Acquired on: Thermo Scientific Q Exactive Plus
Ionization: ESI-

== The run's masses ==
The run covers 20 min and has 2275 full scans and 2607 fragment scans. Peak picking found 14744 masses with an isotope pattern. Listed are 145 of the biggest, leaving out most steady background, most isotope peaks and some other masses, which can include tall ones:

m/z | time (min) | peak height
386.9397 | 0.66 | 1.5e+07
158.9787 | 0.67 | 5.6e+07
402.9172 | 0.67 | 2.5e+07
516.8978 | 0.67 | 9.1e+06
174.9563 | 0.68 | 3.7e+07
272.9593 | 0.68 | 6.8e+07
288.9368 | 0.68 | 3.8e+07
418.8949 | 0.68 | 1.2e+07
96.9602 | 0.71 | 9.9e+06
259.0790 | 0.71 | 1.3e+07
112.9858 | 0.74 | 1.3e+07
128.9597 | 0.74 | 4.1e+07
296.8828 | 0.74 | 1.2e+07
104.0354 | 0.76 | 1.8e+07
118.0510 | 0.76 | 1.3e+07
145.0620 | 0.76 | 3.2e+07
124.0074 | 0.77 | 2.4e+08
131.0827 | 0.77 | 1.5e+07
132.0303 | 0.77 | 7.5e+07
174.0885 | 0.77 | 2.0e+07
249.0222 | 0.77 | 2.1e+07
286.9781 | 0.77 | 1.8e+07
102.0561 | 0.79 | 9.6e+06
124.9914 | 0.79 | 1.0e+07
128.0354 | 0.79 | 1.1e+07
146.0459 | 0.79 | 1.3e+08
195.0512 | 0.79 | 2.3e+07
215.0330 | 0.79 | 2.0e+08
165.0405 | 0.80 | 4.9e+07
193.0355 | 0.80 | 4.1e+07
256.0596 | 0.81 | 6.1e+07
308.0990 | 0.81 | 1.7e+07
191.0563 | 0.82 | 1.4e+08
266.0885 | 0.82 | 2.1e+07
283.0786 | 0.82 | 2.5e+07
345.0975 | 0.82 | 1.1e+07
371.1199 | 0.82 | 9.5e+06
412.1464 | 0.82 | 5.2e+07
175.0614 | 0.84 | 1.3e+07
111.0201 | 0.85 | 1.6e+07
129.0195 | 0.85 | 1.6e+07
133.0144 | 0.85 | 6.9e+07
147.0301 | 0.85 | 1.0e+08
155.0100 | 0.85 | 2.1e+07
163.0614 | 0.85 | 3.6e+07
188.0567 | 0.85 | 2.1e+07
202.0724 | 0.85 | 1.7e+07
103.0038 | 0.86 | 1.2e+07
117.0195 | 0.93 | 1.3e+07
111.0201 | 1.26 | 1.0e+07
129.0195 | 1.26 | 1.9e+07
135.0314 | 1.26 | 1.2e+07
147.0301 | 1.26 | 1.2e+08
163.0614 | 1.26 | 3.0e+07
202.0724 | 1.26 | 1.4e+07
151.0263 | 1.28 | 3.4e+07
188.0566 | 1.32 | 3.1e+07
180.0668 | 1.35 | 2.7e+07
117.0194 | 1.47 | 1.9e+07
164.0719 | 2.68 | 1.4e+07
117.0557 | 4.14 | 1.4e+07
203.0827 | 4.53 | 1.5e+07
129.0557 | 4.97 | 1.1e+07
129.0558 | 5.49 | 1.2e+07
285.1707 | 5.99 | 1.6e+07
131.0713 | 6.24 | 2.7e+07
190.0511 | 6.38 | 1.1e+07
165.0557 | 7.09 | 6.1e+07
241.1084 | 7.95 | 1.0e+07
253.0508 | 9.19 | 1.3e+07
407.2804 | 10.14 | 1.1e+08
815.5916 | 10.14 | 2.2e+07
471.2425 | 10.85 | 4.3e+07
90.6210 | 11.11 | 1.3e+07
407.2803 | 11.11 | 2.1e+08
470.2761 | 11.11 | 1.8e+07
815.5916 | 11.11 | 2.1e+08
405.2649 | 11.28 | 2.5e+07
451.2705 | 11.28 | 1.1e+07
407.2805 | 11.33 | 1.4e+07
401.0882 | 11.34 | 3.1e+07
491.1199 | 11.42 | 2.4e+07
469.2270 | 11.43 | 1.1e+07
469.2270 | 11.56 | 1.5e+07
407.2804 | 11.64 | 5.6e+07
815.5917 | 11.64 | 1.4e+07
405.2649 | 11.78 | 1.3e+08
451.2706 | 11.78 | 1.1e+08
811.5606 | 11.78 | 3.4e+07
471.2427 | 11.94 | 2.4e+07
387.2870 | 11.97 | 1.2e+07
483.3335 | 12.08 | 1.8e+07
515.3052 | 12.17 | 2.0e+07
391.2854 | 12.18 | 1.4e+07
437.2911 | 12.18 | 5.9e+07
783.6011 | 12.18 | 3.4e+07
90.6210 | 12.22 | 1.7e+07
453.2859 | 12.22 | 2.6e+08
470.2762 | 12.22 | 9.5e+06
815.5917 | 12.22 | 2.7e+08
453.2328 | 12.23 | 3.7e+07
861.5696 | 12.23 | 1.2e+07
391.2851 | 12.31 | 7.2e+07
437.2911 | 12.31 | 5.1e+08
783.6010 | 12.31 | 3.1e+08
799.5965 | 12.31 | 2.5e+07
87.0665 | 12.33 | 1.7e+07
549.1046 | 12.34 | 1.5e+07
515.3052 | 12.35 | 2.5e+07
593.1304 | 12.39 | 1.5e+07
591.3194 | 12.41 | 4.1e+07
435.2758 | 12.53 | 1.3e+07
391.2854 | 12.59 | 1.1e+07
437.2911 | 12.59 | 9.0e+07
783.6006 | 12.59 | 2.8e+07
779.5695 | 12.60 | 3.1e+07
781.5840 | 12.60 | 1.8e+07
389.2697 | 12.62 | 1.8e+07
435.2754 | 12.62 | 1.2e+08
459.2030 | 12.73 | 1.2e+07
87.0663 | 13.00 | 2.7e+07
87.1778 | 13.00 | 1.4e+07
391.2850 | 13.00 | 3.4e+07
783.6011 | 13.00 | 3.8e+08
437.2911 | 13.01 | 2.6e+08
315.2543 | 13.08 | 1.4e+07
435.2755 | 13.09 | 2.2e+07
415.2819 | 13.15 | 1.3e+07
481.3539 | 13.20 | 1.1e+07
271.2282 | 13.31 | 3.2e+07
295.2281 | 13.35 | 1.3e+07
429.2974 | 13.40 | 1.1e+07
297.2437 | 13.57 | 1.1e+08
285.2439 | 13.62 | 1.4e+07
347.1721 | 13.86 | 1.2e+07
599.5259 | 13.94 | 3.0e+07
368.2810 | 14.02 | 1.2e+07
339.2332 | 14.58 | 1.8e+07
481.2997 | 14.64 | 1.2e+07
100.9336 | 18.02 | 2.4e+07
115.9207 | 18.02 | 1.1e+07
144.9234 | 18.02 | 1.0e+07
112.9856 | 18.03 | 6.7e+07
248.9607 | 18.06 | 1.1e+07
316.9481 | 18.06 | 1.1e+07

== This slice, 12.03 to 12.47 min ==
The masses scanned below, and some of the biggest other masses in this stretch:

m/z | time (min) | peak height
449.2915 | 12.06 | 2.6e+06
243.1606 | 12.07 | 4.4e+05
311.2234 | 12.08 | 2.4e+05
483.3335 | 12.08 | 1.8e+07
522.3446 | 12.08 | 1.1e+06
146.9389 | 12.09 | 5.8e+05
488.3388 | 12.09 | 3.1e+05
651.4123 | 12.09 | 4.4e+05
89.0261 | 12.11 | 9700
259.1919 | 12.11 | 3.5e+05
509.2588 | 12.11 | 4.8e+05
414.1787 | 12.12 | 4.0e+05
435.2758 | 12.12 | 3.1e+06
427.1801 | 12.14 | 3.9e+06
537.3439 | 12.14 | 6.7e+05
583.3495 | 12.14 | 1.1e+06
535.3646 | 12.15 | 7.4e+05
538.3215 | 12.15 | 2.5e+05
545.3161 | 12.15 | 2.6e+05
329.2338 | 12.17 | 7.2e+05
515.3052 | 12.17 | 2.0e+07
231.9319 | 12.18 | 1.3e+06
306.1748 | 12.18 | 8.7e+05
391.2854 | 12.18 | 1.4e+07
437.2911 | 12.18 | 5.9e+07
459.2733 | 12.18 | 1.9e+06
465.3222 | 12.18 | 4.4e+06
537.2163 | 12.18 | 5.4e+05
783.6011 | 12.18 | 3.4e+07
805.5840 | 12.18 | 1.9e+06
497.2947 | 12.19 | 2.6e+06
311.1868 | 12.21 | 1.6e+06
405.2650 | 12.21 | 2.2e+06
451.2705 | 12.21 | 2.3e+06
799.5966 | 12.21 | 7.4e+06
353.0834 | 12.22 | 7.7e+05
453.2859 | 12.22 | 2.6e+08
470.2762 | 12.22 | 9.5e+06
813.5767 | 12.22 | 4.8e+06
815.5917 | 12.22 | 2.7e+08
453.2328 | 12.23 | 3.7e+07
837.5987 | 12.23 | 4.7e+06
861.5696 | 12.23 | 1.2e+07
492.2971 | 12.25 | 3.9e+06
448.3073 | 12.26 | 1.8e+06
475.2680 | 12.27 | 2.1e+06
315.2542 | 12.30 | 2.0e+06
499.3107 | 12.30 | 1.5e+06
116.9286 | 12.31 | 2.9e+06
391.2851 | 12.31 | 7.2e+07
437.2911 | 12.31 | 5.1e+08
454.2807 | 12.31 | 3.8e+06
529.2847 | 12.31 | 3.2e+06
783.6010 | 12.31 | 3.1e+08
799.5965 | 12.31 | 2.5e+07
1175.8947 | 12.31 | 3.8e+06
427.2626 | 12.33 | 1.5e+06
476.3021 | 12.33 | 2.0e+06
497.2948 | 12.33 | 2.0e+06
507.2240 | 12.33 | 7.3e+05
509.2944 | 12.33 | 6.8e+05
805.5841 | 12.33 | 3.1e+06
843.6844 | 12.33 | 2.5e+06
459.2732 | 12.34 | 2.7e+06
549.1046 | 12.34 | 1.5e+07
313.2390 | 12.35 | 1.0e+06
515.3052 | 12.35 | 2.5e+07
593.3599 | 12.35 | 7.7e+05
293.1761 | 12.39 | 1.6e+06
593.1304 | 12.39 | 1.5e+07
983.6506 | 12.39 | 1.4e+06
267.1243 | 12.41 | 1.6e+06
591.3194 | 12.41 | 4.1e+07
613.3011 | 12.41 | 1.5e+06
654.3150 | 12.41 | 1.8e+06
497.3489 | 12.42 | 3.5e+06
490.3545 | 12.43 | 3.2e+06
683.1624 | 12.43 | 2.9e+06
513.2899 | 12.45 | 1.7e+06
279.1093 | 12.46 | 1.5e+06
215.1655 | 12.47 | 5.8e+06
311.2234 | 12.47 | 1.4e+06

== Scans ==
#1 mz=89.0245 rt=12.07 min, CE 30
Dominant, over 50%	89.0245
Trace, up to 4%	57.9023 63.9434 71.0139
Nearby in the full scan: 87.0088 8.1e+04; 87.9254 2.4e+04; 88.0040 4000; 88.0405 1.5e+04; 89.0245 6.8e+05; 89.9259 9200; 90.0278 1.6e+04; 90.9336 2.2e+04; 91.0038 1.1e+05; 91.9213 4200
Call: C3H5O3-; most likely C3H6O3 as [M-H]-. No structure assigned.

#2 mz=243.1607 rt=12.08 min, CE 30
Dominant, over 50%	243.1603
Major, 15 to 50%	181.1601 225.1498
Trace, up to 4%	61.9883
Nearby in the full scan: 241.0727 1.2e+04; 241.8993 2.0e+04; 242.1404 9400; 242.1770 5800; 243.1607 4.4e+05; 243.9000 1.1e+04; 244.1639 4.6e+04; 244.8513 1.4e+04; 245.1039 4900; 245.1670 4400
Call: Ion formula C13H23O4-; adduct and structure open. (p = 1.00).
Peak formulas, by exact mass:
- m/z 243.1603 C13H23O4- (precursor)
- m/z 225.1498 C13H21O3- loss of H2O
- m/z 181.1601 C12H21O- loss of CH2O3

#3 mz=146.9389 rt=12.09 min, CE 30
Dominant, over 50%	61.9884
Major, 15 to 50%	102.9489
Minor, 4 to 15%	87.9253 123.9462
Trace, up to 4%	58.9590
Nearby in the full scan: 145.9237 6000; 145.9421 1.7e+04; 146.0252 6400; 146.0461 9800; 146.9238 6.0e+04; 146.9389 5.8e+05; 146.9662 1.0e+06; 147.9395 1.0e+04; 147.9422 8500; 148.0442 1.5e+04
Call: Likely inorganic or metal-containing ion. (p = 0.80) The spectrum may be mixed.

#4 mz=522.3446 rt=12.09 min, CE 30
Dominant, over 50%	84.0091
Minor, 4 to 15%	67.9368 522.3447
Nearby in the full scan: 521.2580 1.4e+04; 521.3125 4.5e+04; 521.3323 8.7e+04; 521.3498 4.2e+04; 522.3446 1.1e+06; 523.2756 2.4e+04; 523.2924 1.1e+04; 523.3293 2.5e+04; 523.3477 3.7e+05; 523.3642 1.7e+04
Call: Candidate ion formulas, none certain: C29H48NO7- 0.79. Top candidate: [M-H]- of C29H49NO7.

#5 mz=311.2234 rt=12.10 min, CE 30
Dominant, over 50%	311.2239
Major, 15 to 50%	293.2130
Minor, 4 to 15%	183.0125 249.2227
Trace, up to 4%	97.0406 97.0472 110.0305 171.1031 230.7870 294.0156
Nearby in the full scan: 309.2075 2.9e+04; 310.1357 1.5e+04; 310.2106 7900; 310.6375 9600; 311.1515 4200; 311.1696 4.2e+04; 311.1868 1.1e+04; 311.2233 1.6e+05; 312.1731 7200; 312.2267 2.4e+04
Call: A weak lead: FA 18:2;O2, C18H32O4, [M-H]-. This scan alone may not settle the call. (p = 0.69).
Peak formulas, by exact mass:
- m/z 311.2239 C18H31O4- (precursor)
- m/z 293.2130 C18H29O3- loss of H2O
- m/z 249.2227 C17H29O- loss of CH2O3
- m/z 171.1031 C9H15O3- loss of C9H16O

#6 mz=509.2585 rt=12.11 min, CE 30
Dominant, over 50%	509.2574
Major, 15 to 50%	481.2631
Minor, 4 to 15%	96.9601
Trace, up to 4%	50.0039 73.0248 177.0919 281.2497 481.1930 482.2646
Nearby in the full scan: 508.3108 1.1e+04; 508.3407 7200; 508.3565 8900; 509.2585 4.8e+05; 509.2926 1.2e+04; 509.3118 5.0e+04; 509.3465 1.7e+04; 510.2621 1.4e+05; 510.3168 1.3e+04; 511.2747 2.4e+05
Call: Best ion formula, uncertain: C27H41O7S-. (p = 0.60).
Peak formulas, by exact mass:
- m/z 509.2574 C27H41O7S- (precursor)
- m/z 481.2631 C26H41O6S- loss of CO
- m/z 177.0919 C11H13O2-
- m/z 96.9601 HO4S-

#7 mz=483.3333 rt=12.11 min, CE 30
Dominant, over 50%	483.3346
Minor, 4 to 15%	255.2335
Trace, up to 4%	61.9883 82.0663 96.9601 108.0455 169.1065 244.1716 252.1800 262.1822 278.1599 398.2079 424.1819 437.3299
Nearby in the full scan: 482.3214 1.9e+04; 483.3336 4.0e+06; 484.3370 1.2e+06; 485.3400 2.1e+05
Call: Best ion formula, uncertain: C27H47O7-. This scan alone may not settle the call.

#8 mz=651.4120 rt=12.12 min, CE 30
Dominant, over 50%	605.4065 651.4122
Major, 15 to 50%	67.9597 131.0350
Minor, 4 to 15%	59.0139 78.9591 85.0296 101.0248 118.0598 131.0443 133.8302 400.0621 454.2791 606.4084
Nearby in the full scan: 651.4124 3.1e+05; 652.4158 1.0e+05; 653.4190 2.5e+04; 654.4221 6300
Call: Ion formula C36H59O10-; adduct and structure open. (p = 1.00). Likely class: Prenol lipids.
Peak formulas, by exact mass:
- m/z 651.4122 C36H59O10- (precursor)
- m/z 605.4065 C35H57O8- loss of CH2O2
- m/z 131.0350 C5H7O4-
- m/z 101.0248 C4H5O3-
- m/z 85.0296 C4H5O2-
- m/z 59.0139 C2H3O2-

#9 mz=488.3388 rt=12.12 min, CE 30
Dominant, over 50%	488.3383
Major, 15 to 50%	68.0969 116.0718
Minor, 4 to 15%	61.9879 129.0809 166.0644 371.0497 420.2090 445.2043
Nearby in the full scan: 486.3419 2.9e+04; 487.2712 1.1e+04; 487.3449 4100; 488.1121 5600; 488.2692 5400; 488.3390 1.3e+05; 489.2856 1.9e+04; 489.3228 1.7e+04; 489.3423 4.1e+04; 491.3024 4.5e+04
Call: Best ion formula, uncertain: C29H46NO5-. This ion alone may not settle the call.

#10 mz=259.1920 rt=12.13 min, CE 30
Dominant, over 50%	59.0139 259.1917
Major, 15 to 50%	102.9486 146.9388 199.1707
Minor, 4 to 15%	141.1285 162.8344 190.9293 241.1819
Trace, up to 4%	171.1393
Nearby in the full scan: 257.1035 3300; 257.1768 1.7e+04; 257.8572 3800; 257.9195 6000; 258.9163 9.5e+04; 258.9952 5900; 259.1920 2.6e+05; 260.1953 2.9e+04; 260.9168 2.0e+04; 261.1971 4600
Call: Ion formula C14H27O4-; adduct and structure open. (p = 1.00).
Peak formulas, by exact mass:
- m/z 259.1917 C14H27O4- (precursor)
- m/z 199.1707 C12H23O2- loss of C2H4O2
- m/z 171.1393 C10H19O2- loss of C4H8O2
- m/z 141.1285 C9H17O- loss of C5H10O3
- m/z 59.0139 C2H3O2-

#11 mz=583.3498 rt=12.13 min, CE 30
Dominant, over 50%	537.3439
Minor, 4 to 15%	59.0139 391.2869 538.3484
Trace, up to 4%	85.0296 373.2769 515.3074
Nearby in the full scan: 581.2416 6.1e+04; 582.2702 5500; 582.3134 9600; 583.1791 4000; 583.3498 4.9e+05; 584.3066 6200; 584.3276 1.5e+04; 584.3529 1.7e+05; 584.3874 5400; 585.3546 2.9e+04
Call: Ion formula C31H51O10-; adduct and structure open. (p = 0.95).
Peak formulas, by exact mass:
- m/z 537.3439 C30H49O8- loss of CH2O2
- m/z 59.0139 C2H3O2-

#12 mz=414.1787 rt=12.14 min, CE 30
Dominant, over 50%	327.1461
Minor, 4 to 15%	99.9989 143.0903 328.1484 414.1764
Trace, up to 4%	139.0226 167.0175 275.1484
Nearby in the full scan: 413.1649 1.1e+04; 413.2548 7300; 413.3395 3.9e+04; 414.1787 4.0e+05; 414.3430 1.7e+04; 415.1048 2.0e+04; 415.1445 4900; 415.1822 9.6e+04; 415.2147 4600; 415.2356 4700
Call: Candidate ion formulas, none certain: C20H32NO4S2- 0.09.

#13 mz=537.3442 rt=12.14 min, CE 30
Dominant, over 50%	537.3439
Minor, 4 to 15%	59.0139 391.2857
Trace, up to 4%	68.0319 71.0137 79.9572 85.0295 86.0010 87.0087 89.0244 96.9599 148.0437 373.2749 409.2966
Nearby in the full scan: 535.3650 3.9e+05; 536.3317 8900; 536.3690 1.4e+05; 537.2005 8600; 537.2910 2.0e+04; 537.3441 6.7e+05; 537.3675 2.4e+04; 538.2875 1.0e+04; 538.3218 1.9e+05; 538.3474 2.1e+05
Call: Comes out with scan 11, whose fragments include this mass, so it may be a piece broken off in the ion source. From this scan alone: Best ion formula, uncertain: C30H49O8-. (p = 0.80).
Peak formulas, by exact mass:
- m/z 537.3439 C30H49O8- (precursor)
- m/z 409.2966 C24H41O5- loss of C6H8O3
- m/z 391.2857 C24H39O4- loss of C6H10O4
- m/z 373.2749 C24H37O3- loss of C6H12O5
- m/z 89.0244 C3H5O3-
- m/z 87.0087 C3H3O3-
- m/z 85.0295 C4H5O2-
- m/z 71.0137 C3H3O2-
- m/z 59.0139 C2H3O2-

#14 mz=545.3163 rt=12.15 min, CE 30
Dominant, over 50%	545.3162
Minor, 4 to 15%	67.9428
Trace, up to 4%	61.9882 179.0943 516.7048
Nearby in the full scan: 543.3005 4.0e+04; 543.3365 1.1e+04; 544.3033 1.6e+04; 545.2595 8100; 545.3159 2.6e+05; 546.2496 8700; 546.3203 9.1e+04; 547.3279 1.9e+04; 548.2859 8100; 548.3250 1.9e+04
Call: Best ion formula, uncertain: C28H49O8S-. This ion alone may not settle the call.

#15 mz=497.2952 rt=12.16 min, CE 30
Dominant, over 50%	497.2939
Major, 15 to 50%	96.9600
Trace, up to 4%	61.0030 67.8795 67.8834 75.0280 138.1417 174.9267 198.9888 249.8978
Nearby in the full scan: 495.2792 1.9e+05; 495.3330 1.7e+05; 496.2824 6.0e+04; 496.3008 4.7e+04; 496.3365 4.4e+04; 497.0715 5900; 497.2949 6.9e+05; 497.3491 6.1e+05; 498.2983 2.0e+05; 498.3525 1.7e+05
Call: C27H45O6S-; most likely C27H48O7S as [M-H-H2O]-. No structure assigned. (p = 0.83). Likely class: Steroids and steroid derivatives. This ion alone may not settle the call.
Peak formulas, by exact mass:
- m/z 497.2939 C27H45O6S- (precursor)
- m/z 96.9600 HO4S-

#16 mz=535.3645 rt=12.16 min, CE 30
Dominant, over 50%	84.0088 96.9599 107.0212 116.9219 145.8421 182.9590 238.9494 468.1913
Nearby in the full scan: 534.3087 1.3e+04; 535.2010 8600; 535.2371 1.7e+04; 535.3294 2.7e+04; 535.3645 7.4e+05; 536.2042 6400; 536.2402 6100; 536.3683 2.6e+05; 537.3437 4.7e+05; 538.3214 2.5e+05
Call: Best ion formula, uncertain: C31H51O7-.

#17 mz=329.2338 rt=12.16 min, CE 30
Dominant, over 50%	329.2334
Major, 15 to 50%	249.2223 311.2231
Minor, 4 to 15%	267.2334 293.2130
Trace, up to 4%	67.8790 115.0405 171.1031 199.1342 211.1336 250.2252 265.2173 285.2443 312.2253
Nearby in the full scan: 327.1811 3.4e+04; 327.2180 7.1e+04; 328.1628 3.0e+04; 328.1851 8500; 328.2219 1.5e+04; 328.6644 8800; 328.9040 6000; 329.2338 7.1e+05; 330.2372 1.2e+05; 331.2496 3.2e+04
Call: C18H33O5-; most likely C18H34O5 as [M-H]-. No structure assigned. (p = 0.97).
Peak formulas, by exact mass:
- m/z 329.2334 C18H33O5- (precursor)
- m/z 311.2231 C18H31O4- loss of H2O
- m/z 293.2130 C18H29O3- loss of 2 H2O
- m/z 285.2443 C17H33O3- loss of CO2
- m/z 267.2334 C17H31O2- loss of CH2O3
- m/z 265.2173 C17H29O2- loss of CH2O2 + H2O
- m/z 249.2223 C17H29O- loss of CH4O4
- m/z 211.1336 C12H19O3- loss of C6H14O2
- m/z 199.1342 C11H19O3- loss of C7H14O2
- m/z 171.1031 C9H15O3- loss of C9H18O2
- m/z 115.0405 C5H7O3-

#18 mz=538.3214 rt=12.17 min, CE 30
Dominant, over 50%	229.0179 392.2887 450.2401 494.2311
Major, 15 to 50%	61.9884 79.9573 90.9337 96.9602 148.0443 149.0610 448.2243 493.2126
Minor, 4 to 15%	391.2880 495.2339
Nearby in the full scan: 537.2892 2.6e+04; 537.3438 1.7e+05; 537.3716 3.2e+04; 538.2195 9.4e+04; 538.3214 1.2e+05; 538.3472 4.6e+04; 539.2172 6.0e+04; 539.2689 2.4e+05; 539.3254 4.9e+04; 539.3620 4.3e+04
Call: Best ion formula, uncertain: C29H48NO6S-. This scan alone may not settle the call. The spectrum may be mixed.

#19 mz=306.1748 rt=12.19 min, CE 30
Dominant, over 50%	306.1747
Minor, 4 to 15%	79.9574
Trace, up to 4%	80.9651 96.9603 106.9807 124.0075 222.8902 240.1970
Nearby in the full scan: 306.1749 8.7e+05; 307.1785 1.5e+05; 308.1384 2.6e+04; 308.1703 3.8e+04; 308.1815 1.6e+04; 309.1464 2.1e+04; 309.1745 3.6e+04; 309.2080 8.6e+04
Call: [M-H]- of C14H29NO4S; probably Tau-C12:0, CCCCCCCCCCCC(=O)NCCS(=O)(=O)O or a near isomer. (p = 0.78). Likely class: Fatty Acyls.
Peak formulas, by exact mass:
- m/z 306.1747 C14H28NO4S- (precursor)
- m/z 240.1970 C14H26NO2- loss of H2O2S
- m/z 124.0075 C2H6NO3S- loss of C12H22O
- m/z 106.9807 C2H3O3S- loss of C12H25NO
- m/z 96.9603 HO4S-
- m/z 80.9651 HO3S-
Possible structures for C14H29NO4S [M-H]- (probability):
- Tau-C12:0, CCCCCCCCCCCC(=O)NCCS(=O)(=O)O, p=47%
- none of these, p=53%

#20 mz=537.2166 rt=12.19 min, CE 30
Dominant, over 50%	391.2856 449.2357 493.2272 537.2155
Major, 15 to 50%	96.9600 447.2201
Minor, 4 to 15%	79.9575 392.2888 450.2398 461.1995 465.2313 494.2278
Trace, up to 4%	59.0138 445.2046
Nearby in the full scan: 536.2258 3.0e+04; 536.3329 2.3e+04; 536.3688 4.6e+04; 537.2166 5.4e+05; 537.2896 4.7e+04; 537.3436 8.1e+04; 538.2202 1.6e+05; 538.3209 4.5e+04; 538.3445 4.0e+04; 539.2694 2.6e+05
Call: Precursor loses CO2 to 493.2272.

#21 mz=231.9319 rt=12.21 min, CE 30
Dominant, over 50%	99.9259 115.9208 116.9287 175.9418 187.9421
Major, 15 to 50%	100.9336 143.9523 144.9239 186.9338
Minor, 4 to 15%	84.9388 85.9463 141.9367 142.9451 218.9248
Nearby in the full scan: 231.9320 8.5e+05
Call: Likely inorganic or metal-containing ion. (p = 0.80)

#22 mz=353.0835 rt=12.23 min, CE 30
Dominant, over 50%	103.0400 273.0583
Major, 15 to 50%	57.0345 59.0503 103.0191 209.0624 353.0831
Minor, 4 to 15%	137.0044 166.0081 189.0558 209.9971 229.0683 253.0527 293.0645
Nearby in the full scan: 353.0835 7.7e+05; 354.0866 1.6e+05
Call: No annotation.

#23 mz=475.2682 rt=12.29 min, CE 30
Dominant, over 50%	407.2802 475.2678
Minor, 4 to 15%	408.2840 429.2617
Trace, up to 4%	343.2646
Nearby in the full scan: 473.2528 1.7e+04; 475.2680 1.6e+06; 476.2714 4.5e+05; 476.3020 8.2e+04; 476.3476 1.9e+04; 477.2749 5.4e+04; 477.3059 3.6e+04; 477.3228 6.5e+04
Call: Ion formula C25H40NaO7-; adduct and structure open. This ion alone may not settle the call. (p = 0.97).
Peak formulas, by exact mass:
- m/z 475.2678 C25H40NaO7- (precursor)
- m/z 429.2617 C24H38NaO5- loss of CH2O2
- m/z 407.2802 C24H39O5- loss of CHNaO2

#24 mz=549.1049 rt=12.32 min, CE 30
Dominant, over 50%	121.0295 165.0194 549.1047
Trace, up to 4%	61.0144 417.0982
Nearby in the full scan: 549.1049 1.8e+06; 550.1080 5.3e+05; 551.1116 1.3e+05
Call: Tentatively O=C(O)c1ccc(C(=O)OCCOC(=O)c2ccc(C(=O)OCCOC(=O)c3ccc(C(=O)O)cc3)cc2)cc1 or a related isomer (C28H22O12, [M-H]-). (p = 0.50).
Peak formulas, by exact mass:
- m/z 549.1047 C28H21O12- (precursor)
- m/z 165.0194 C8H5O4-
- m/z 121.0295 C7H5O2-
Possible structures for C28H22O12 [M-H]- (probability):
- O=C(O)c1ccc(C(=O)OCCOC(=O)c2ccc(C(=O)OCCOC(=O)c3ccc(C(=O)O)cc3)cc2)cc1, p=38%
- none of these, p=62%

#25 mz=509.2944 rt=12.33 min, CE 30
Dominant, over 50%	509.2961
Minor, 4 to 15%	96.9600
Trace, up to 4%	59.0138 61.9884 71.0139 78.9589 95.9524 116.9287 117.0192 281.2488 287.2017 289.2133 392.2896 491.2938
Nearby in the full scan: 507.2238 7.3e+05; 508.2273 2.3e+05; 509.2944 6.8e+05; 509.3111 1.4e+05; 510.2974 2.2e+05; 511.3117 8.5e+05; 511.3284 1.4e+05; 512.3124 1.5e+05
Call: Candidate ion formulas, none certain: C28H45O6S- 0.13.

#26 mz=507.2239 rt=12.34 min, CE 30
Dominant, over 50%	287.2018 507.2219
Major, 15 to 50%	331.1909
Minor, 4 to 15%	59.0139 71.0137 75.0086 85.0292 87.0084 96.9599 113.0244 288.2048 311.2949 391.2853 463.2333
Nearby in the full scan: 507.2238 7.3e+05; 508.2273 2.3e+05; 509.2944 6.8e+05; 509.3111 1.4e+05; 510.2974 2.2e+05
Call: C26H35O10-; most likely C26H36O10 as [M-H]-. No structure assigned. (p = 0.96).
Peak formulas, by exact mass:
- m/z 507.2219 C26H35O10- (precursor)
- m/z 463.2333 C25H35O8- loss of CO2
- m/z 331.1909 C20H27O4- loss of C6H8O6
- m/z 287.2018 C19H27O2-
- m/z 113.0244 C5H5O3-
- m/z 87.0084 C3H3O3-
- m/z 85.0292 C4H5O2-
- m/z 75.0086 C2H3O3-
- m/z 71.0137 C3H3O2-
- m/z 59.0139 C2H3O2-

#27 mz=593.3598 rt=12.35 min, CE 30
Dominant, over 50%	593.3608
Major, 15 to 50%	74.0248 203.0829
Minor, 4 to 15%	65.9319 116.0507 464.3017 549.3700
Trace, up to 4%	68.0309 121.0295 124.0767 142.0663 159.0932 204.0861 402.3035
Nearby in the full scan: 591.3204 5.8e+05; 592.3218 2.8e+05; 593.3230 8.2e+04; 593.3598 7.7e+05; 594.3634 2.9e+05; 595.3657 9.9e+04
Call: Level 3: C35H50N2O6 | [M-H]- | Trp-CA or isomer | CC(CCC(=O)NC(Cc1c[nH]c2ccccc12)C(=O)O)C1CCC2C3C(O)CC4CC(O)CCC4(C)C3CC(O)C12C The spectrum does not separate it from Trp-bMCA (CC(CCC(=O)NC(Cc1c[nH]c2ccccc12)C(=O)O)C1CCC2C3C(O)C(O)C4CC(O)CCC4(C)C3CCC12C).
Peak formulas, by exact mass:
- m/z 593.3608 C35H49N2O6- (precursor)
- m/z 549.3700 C34H49N2O4- loss of CO2
- m/z 464.3017 C26H42NO6- loss of C9H7N
- m/z 203.0829 C11H11N2O2-
- m/z 159.0932 C10H11N2-
- m/z 142.0663 C10H8N-
- m/z 116.0507 C8H6N-
- m/z 74.0248 C2H4NO2-

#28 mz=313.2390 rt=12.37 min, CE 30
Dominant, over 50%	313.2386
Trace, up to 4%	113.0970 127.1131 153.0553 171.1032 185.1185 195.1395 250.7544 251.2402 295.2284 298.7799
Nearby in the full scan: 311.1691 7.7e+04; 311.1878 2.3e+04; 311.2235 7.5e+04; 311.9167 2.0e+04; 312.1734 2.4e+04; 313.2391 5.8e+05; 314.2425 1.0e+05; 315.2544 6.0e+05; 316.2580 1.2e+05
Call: Ion formula C18H33O4-; adduct and structure open. (p = 1.00). Likely class: Fatty Acyls.
Peak formulas, by exact mass:
- m/z 313.2386 C18H33O4- (precursor)
- m/z 295.2284 C18H31O3- loss of H2O
- m/z 195.1395 C12H19O2- loss of C6H14O2
- m/z 185.1185 C10H17O3- loss of C8H16O
- m/z 171.1032 C9H15O3- loss of C9H18O
- m/z 153.0553 C8H9O3-
- m/z 127.1131 C8H15O- loss of C10H18O3
- m/z 113.0970 C7H13O-

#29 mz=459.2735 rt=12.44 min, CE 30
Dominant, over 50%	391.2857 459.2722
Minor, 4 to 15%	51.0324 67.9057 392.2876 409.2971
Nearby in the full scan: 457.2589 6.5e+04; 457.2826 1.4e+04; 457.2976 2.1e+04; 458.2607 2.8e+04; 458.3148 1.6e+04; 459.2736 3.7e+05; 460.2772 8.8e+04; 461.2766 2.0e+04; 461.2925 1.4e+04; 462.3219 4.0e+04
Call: Ion formula C25H40NaO6-; adduct and structure open. This ion alone may not settle the call. (p = 0.98).
Peak formulas, by exact mass:
- m/z 459.2722 C25H40NaO6- (precursor)
- m/z 391.2857 C24H39O4- loss of CHNaO2

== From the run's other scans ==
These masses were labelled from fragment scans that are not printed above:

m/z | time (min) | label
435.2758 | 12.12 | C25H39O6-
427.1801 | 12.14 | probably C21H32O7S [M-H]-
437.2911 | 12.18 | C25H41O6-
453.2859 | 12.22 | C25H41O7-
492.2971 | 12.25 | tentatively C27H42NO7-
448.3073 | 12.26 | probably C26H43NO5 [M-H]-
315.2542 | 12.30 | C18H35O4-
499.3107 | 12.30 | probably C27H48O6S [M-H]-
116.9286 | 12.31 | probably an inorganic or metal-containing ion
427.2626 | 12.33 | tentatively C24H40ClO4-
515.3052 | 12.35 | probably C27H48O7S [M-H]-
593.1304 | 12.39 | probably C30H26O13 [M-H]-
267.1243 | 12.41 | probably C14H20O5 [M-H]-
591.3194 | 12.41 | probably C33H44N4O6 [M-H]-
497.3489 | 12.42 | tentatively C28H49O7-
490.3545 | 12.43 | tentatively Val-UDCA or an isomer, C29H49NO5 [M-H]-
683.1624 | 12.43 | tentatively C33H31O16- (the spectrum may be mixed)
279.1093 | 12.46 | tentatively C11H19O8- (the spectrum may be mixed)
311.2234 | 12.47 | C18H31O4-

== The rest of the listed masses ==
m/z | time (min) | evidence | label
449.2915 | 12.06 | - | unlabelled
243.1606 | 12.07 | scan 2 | C13H23O4-
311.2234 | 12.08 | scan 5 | tentatively FA 18:2;O2, C18H32O4 [M-H]-
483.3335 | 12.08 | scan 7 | tentatively C27H47O7-
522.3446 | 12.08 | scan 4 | unlabelled
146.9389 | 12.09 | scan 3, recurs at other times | probably an inorganic or metal-containing ion (perhaps background, or a peak's tail)
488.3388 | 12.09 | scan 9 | tentatively C29H46NO5-
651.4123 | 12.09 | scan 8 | C36H59O10-
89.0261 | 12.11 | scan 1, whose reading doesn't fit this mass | unlabelled
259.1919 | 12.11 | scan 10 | C14H27O4-
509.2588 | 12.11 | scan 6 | tentatively C27H41O7S-
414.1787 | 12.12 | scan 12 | unlabelled
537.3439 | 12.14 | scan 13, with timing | C30H49O8-, probably an in-source fragment of the molecule that gives 583.3495 (C31H51O10-)
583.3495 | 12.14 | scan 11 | C31H51O10-
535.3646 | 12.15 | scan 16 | tentatively C31H51O7-
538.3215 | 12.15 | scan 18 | tentatively C29H48NO6S- (the spectrum may be mixed)
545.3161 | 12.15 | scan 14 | tentatively C28H49O8S-
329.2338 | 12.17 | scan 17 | probably C18H34O5 [M-H]-
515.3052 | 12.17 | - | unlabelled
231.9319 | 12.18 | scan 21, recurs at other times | probably an inorganic or metal-containing ion (perhaps background, or a peak's tail)
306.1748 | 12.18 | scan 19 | likely Tau-C12:0 or an isomer, C14H29NO4S [M-H]-
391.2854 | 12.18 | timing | probably [M-H]- of the molecule that gives 437.2911 (C24H40O4)
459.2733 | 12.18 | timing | probably [M-H+HCOONa]- of the molecule that gives 437.2911 (C24H40O4)
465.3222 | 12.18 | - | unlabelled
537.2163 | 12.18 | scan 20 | unlabelled
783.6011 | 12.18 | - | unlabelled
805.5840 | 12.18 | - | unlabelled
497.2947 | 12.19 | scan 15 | probably C27H48O7S [M-H-H2O]-
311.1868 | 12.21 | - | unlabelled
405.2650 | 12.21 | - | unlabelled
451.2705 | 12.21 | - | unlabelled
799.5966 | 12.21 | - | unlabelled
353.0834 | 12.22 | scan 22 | unlabelled
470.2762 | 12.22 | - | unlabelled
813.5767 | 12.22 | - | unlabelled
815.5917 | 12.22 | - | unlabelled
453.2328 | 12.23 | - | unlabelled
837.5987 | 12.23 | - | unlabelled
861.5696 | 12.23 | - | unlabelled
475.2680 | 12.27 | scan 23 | probably C25H40NaO7-
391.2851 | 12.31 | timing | probably [M-H]- of the molecule that gives 427.2626 (tentatively C24H40O4)
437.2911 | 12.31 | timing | probably [M+HCOO]- of the molecule that gives 427.2626 (tentatively C24H40O4)
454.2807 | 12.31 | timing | probably [M+NO3]- of the molecule that gives 427.2626 (tentatively C24H40O4)
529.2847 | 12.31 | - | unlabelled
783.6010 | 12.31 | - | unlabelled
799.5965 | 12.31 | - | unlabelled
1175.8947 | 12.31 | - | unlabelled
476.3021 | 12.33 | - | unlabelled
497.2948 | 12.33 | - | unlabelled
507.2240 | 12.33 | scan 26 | probably C26H36O10 [M-H]-
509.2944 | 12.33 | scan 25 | unlabelled
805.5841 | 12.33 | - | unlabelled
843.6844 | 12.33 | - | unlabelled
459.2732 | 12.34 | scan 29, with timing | probably [M-H+HCOONa]- of the molecule that gives 427.2626 (tentatively C24H40O4)
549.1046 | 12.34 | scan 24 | tentatively O=C(O)c1ccc(C(=O)OCCOC(=O)c2ccc(C(=O)OCCOC(=O)c3ccc(C(=O)O)cc3)cc2)cc1 or an isomer, C28H22O12 [M-H]-, usually a lab contaminant
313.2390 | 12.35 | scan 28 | C18H33O4-
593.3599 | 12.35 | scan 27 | tentatively Trp-CA or an isomer, C35H50N2O6 [M-H]-
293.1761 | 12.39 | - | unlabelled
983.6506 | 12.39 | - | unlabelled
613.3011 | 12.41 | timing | probably [M+Na-2H]- of the molecule that gives 591.3194 (C33H44N4O6)
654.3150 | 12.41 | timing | probably [M+NO3]- of the molecule that gives 591.3194 (C33H44N4O6)
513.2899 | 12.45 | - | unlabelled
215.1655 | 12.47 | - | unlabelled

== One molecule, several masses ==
- At 12.18 min, 3 masses probably come from one molecule, C24H40O4: 437.2911 [M+HCOO]-, 391.2854 [M-H]- and 459.2733 [M-H+HCOONa]-.
- At 12.33 min, 5 masses probably come from one molecule, C24H40O4: 427.2626 [M+Cl]-, 391.2851 [M-H]-, 437.2911 [M+HCOO]-, 454.2807 [M+NO3]- and 459.2732 [M-H+HCOONa]-.
- At 12.41 min, 3 masses probably come from one molecule, C33H44N4O6: 591.3194 [M-H]-, 654.3150 [M+NO3]- and 613.3011 [M+Na-2H]-.